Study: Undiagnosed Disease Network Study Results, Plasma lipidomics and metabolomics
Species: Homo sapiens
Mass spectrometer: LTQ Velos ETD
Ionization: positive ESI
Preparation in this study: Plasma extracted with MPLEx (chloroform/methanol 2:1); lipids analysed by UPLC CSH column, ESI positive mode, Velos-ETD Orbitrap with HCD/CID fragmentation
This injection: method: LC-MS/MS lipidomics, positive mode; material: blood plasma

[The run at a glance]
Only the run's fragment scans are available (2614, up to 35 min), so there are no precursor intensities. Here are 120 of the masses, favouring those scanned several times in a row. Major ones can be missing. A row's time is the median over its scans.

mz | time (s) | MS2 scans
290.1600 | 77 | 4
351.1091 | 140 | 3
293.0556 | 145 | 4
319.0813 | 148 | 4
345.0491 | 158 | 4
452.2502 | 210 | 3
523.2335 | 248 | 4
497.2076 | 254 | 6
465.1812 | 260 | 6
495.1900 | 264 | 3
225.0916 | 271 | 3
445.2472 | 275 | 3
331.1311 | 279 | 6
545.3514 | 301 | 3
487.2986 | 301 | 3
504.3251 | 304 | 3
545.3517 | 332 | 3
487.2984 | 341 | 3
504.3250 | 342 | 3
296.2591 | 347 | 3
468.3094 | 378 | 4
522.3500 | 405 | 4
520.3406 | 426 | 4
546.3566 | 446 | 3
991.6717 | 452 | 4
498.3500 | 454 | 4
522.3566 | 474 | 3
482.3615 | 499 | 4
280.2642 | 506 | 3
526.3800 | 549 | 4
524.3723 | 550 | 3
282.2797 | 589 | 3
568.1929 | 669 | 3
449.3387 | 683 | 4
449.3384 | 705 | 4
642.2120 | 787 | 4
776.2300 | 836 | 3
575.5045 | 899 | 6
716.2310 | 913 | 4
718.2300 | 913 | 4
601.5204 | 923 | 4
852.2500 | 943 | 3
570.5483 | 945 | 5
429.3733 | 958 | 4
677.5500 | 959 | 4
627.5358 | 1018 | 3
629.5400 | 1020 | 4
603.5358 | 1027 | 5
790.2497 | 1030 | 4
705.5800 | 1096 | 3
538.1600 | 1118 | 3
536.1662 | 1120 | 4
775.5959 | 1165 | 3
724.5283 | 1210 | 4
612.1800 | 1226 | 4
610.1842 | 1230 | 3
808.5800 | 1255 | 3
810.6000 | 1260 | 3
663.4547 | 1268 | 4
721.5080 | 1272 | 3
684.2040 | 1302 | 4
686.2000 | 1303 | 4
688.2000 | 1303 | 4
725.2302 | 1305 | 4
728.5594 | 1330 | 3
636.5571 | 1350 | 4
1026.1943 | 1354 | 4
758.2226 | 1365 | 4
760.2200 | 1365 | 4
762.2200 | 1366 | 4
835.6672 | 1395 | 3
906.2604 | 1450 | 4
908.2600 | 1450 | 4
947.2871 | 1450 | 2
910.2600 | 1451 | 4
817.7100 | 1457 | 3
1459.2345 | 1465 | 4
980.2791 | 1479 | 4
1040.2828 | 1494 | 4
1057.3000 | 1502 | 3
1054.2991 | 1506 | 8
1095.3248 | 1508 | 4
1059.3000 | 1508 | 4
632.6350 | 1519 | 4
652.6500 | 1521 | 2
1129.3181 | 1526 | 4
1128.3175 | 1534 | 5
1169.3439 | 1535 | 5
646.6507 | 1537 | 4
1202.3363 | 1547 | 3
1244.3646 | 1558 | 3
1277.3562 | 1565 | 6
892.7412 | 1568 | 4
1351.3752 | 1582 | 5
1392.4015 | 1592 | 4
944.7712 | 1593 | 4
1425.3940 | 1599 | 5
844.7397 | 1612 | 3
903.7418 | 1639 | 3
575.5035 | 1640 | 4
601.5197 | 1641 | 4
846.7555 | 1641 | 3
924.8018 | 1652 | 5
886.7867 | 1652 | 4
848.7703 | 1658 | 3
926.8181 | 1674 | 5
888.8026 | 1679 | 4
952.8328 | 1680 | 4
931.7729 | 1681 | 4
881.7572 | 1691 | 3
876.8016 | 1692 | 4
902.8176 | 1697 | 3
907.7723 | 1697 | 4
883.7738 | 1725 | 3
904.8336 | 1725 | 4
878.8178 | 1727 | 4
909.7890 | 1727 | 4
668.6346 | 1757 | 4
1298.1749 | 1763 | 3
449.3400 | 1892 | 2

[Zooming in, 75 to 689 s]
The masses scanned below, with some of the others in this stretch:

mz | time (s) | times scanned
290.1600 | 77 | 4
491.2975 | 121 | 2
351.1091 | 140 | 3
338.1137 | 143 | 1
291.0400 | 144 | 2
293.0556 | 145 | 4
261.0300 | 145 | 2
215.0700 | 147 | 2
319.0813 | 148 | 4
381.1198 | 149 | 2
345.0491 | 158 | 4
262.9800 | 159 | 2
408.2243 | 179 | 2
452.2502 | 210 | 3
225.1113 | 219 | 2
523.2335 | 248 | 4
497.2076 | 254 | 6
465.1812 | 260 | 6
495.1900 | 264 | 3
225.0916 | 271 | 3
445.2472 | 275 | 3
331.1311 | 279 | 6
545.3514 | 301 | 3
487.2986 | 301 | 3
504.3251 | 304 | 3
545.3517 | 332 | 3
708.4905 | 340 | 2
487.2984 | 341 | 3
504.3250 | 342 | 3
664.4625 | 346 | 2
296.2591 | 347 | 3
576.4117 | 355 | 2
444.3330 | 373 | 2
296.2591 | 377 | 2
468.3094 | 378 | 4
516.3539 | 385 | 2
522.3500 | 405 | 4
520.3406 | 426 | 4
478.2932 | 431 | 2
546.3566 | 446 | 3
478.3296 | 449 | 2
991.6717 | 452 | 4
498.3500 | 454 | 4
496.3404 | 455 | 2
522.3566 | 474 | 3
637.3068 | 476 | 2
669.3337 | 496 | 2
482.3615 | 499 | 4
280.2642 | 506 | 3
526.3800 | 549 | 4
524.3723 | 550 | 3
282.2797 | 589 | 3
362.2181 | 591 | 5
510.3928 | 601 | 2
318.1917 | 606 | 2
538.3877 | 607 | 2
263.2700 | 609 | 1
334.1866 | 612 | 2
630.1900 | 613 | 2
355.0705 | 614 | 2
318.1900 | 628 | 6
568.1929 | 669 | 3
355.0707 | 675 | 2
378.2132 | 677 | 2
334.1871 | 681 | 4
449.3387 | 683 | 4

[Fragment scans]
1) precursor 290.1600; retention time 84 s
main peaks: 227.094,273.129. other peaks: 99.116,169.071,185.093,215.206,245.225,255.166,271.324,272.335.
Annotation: Composition C13H24NO6+; not identified further. A better scan would help confirm this.

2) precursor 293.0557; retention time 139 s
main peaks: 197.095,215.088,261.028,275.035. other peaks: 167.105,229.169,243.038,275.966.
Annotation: Reads as inorganic or metal-containing ion. A better scan would help confirm this.

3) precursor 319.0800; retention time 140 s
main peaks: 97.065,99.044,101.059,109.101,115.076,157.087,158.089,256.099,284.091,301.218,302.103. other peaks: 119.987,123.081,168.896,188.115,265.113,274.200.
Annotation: By mass alone: 157.087 C8H13O3+, 123.081 C8H11O+, 109.101 C8H13+. Candidate ion formulas, none certain: C9H20O10P+, score 0.30; C16H15O7+, score 0.13. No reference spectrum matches.

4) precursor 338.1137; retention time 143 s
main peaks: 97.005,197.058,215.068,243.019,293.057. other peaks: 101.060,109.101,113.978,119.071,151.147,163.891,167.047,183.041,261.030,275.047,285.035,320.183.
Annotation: Level 4: C18H15N3O4 | [M+H]+.
Assigned peaks: m/z 293.057 C16H9N2O4+ loss of C2H7N; m/z 215.068 C11H9N3O2+•; m/z 197.058 C11H7N3O+•; m/z 101.060 C5H9O2+

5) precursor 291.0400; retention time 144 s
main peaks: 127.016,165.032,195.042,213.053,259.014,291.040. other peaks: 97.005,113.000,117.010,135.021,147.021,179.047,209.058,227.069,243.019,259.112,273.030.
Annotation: Reads as metal adduct ion.

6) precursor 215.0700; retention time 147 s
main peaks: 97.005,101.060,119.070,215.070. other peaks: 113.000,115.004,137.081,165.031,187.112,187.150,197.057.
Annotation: Best ion formula, uncertain: C13H11O3+. May be an in-source fragment. Much of the strong signal is not assigned to this ion.

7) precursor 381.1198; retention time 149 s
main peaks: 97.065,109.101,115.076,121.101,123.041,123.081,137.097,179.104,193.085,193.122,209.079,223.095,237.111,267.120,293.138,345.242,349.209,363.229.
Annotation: By mass alone: 137.097 C9H13O+, 121.101 C9H13+, 115.076 C6H11O2+, 109.101 C8H13+. No formula scored well. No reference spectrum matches.

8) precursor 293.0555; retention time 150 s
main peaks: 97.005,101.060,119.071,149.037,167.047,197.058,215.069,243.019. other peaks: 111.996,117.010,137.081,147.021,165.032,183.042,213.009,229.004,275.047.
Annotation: Reads as inorganic or metal-containing ion. A better scan would help confirm this.

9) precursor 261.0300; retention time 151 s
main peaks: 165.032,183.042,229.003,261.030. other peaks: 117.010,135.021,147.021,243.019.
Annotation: Reads as metal adduct ion.

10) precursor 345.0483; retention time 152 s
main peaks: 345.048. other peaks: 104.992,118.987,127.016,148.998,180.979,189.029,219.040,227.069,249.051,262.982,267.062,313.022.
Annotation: Mass differences fit CH4O to 313.022. Candidate ion formulas, none certain: C13H14ClN2O7+, score 0.13. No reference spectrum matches.

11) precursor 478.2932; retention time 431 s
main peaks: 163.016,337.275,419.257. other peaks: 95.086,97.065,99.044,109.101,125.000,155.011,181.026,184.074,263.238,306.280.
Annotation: Composition C23H45NO7P+; not identified further. Likely class: Glycerophospholipids.
Assigned peaks: m/z 419.257 C21H40O6P+ loss of C2H5NO; m/z 337.275 C21H37O3+; m/z 306.280 C20H36NO+; m/z 184.074 C5H15NO4P+; m/z 181.026 C5H10O5P+; m/z 163.016 C5H8O4P+; m/z 125.000 C2H6O4P+

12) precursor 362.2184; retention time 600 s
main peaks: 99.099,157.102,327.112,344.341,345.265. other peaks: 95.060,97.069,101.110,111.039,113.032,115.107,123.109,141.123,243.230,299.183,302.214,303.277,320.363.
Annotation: Best ion formula, uncertain: C17H32NO7+. A better scan would help confirm this. Much of the strong signal is not assigned to this ion.

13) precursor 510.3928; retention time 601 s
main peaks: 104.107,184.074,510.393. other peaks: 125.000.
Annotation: Likely the lipid LPC O-18:0 (C26H56NO6P, [M+H]+).
Assigned peaks: m/z 510.393 precursor; m/z 184.074 C5H15NO4P+; m/z 104.107 C5H14NO+

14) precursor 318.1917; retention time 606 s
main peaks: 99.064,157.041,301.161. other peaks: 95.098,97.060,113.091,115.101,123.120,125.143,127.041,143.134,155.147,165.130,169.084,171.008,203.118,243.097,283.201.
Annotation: Composition C15H28NO6+; not identified further. A better scan would help confirm this.

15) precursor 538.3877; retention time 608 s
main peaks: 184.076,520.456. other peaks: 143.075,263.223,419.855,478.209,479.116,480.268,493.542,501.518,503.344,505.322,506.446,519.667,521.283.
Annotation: Composition C27H57NO7P+; not identified further. A better scan would help confirm this. Much of the strong signal is not assigned to this ion.

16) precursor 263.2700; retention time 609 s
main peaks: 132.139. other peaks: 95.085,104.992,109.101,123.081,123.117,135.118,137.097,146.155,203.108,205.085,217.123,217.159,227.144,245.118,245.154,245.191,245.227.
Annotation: Best ion formula, uncertain: C14H35N2O2+.
Assigned peaks: m/z 132.139 C7H18NO+

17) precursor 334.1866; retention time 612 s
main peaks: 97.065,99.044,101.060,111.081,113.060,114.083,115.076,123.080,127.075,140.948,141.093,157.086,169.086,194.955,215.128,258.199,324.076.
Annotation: Candidate ion formulas, none certain: C15H28NO7+, score 0.82. Under C15H28NO7+: fragments: 215.128 C11H19O4+, 169.086 C9H13O3+, 157.086 C8H13O3+, 127.075 C7H11O2+, 123.080 C8H11O+, 115.076 C6H11O2+, 113.060 C6H9O2+, 111.081 C7H11O+, 101.060 C5H9O2+, 99.044 C5H7O2+, 97.065 C6H9O+. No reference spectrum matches.

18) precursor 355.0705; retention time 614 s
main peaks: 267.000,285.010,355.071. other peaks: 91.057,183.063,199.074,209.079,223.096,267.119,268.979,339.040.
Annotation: Reads as siloxane background ion.

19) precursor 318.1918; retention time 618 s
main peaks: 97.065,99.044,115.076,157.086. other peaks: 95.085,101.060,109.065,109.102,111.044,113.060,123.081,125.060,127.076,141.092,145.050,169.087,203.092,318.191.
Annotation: C15H28NO6+; most likely C15H24O6 as [M+NH4]+. No structure assigned.
Structure candidates for C15H24O6 [M+NH4]+, most likely first: CC=COC1C(C2COC(C)(C)O2)OC2OC(C)(C)OC21 0.11; none of these 0.89
Assigned peaks: m/z 318.191 precursor; m/z 169.087 C9H13O3+; m/z 157.086 C8H13O3+; m/z 141.092 C8H13O2+; m/z 127.076 C7H11O2+; m/z 123.081 C8H11O+; m/z 115.076 C6H11O2+; m/z 113.060 C6H9O2+; m/z 111.044 C6H7O2+; m/z 109.065 C7H9O+; m/z 101.060 C5H9O2+; m/z 99.044 C5H7O2+; m/z 97.065 C6H9O+; m/z 95.085 C7H11+

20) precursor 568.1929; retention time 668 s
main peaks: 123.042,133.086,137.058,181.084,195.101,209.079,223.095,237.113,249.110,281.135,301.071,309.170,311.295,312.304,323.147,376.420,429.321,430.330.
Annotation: Reads as siloxane background ion. A better scan would help confirm this.

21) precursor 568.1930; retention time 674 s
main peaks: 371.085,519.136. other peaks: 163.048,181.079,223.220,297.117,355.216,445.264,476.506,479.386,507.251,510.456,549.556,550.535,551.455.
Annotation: Reads as siloxane background ion. A better scan would help confirm this.

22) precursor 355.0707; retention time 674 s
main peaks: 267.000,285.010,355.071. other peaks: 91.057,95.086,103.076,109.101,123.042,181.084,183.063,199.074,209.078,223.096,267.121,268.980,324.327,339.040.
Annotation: Reads as siloxane background ion.

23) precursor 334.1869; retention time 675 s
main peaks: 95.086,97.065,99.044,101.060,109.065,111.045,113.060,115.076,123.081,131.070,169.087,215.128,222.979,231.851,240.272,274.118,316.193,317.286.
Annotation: Best ion formula, uncertain: C15H28NO7+. The call may need more than this one scan.
Assigned peaks: m/z 215.128 C11H19O4+; m/z 169.087 C9H13O3+; m/z 131.070 C6H11O3+; m/z 123.081 C8H11O+; m/z 115.076 C6H11O2+; m/z 113.060 C6H9O2+; m/z 111.045 C6H7O2+; m/z 109.065 C7H9O+; m/z 101.060 C5H9O2+; m/z 99.044 C5H7O2+; m/z 97.065 C6H9O+; m/z 95.086 C7H11+

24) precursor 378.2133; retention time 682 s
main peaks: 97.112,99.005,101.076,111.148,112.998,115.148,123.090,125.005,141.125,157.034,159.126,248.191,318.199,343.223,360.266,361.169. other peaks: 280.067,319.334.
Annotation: By mass alone: 115.148 C8H19+. No formula scored well. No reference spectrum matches.

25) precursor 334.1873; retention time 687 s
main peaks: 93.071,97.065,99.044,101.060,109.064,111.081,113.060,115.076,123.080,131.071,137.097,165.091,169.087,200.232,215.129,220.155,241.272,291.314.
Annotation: C15H28NO7+; most likely C15H24O7 as [M+NH4]+. No structure assigned. A better scan would help confirm this.
Assigned peaks: m/z 220.155 C10H22NO4+; m/z 215.129 C11H19O4+; m/z 169.087 C9H13O3+; m/z 165.091 C10H13O2+; m/z 137.097 C9H13O+; m/z 131.071 C6H11O3+; m/z 123.080 C8H11O+; m/z 115.076 C6H11O2+; m/z 113.060 C6H9O2+; m/z 111.081 C7H11O+; m/z 109.064 C7H9O+; m/z 101.060 C5H9O2+; m/z 99.044 C5H7O2+; m/z 97.065 C6H9O+

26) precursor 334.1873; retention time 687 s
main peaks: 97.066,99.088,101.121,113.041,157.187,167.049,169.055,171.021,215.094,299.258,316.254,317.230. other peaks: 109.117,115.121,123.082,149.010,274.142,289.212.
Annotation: Best ion formula, uncertain: C15H28NO7+. A better scan would help confirm this. Much of the strong signal is not assigned to this ion.

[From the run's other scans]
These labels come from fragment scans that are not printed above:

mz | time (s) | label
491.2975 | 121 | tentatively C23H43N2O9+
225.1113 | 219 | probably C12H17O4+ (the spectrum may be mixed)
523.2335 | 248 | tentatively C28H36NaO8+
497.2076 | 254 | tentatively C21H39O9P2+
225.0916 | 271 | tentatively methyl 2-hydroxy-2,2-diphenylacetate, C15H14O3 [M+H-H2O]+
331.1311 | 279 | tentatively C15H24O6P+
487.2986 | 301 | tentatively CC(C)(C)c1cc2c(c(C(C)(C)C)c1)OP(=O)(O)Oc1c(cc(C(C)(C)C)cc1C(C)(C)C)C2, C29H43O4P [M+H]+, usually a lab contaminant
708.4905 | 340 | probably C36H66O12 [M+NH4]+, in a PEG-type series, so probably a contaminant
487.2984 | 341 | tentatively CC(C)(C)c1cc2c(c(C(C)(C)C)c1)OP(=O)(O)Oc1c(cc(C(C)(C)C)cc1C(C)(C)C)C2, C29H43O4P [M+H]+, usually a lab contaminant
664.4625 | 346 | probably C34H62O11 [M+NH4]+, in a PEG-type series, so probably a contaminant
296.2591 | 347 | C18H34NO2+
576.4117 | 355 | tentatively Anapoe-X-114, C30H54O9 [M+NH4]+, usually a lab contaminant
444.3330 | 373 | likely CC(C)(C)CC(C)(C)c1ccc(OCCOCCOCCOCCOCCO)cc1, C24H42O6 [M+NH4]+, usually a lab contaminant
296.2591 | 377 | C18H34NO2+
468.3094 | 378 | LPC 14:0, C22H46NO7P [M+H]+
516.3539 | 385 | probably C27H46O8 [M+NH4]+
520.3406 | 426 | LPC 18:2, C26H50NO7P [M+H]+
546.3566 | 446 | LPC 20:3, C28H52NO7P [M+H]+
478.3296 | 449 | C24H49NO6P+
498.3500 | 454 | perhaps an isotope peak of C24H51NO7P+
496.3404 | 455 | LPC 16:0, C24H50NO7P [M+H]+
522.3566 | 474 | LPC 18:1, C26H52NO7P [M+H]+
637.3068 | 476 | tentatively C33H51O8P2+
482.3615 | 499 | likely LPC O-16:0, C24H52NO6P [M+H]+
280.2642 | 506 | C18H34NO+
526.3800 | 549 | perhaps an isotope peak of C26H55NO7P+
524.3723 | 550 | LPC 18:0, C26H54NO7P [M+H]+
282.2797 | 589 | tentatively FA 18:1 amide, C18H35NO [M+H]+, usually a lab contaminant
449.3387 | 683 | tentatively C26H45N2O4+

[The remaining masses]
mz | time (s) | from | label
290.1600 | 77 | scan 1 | probably C13H24NO6+
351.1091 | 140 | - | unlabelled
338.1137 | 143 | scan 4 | probably C18H15N3O4 [M+H]+
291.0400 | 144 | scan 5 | probably a metal adduct ion
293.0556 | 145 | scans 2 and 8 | probably an inorganic or metal-containing ion
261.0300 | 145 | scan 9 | probably a metal adduct ion
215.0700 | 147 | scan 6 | tentatively C13H11O3+ (the spectrum may be mixed)
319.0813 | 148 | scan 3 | unlabelled
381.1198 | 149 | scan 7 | unlabelled
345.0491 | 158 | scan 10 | unlabelled
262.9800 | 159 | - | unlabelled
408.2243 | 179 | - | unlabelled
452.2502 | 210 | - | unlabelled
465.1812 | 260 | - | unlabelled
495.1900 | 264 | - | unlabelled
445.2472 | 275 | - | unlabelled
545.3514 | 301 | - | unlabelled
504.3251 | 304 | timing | probably [M+NH4]+ of the molecule that gives 487.2986 (C29H43O4P), usually a lab contaminant
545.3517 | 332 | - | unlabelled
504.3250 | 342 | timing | probably [M+NH4]+ of the molecule that gives 487.2984 (C29H43O4P), usually a lab contaminant
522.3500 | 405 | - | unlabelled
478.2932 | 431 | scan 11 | C23H45NO7P+
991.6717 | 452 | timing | probably [2M+H]+ of the molecule that gives 496.3404 (LPC 16:0)
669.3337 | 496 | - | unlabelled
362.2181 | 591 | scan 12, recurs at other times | tentatively C17H32NO7+ (the spectrum may be mixed) (perhaps background, or a peak's tail)
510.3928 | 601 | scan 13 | likely LPC O-18:0, C26H56NO6P [M+H]+
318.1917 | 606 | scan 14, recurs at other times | probably C15H28NO6+ (perhaps background, or a peak's tail)
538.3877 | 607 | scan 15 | probably C27H57NO7P+ (the spectrum may be mixed)
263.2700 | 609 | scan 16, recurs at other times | tentatively C14H35N2O2+ (perhaps background, or a peak's tail)
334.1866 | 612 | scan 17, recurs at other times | unlabelled (perhaps background, or a peak's tail)
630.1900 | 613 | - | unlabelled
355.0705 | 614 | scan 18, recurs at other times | probably a siloxane background ion (perhaps background, or a peak's tail)
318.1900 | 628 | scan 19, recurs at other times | probably C15H24O6 [M+NH4]+ (perhaps background, or a peak's tail)
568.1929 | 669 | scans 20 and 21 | probably a siloxane background ion
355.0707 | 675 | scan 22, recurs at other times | probably a siloxane background ion (perhaps background, or a peak's tail)
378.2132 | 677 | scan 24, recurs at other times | unlabelled (perhaps background, or a peak's tail)
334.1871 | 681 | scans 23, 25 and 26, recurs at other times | probably C15H24O7 [M+NH4]+ (perhaps background, or a peak's tail)

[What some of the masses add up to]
- At 301 s, 2 masses probably come from one molecule, tentatively CC(C)(C)c1cc2c(c(C(C)(C)C)c1)OP(=O)(O)Oc1c(cc(C(C)(C)C)cc1C(C)(C)C)C2 (C29H43O4P), usually a lab contaminant: 487.2986 [M+H]+ and 504.3251 [M+NH4]+.
- At 341 s, 2 masses probably come from one molecule, tentatively CC(C)(C)c1cc2c(c(C(C)(C)C)c1)OP(=O)(O)Oc1c(cc(C(C)(C)C)cc1C(C)(C)C)C2 (C29H43O4P), usually a lab contaminant: 487.2984 [M+H]+ and 504.3250 [M+NH4]+.
- At 455 s, 2 masses probably come from one molecule, LPC 16:0 (C24H50NO7P): 496.3404 [M+H]+ and 991.6717 [2M+H]+.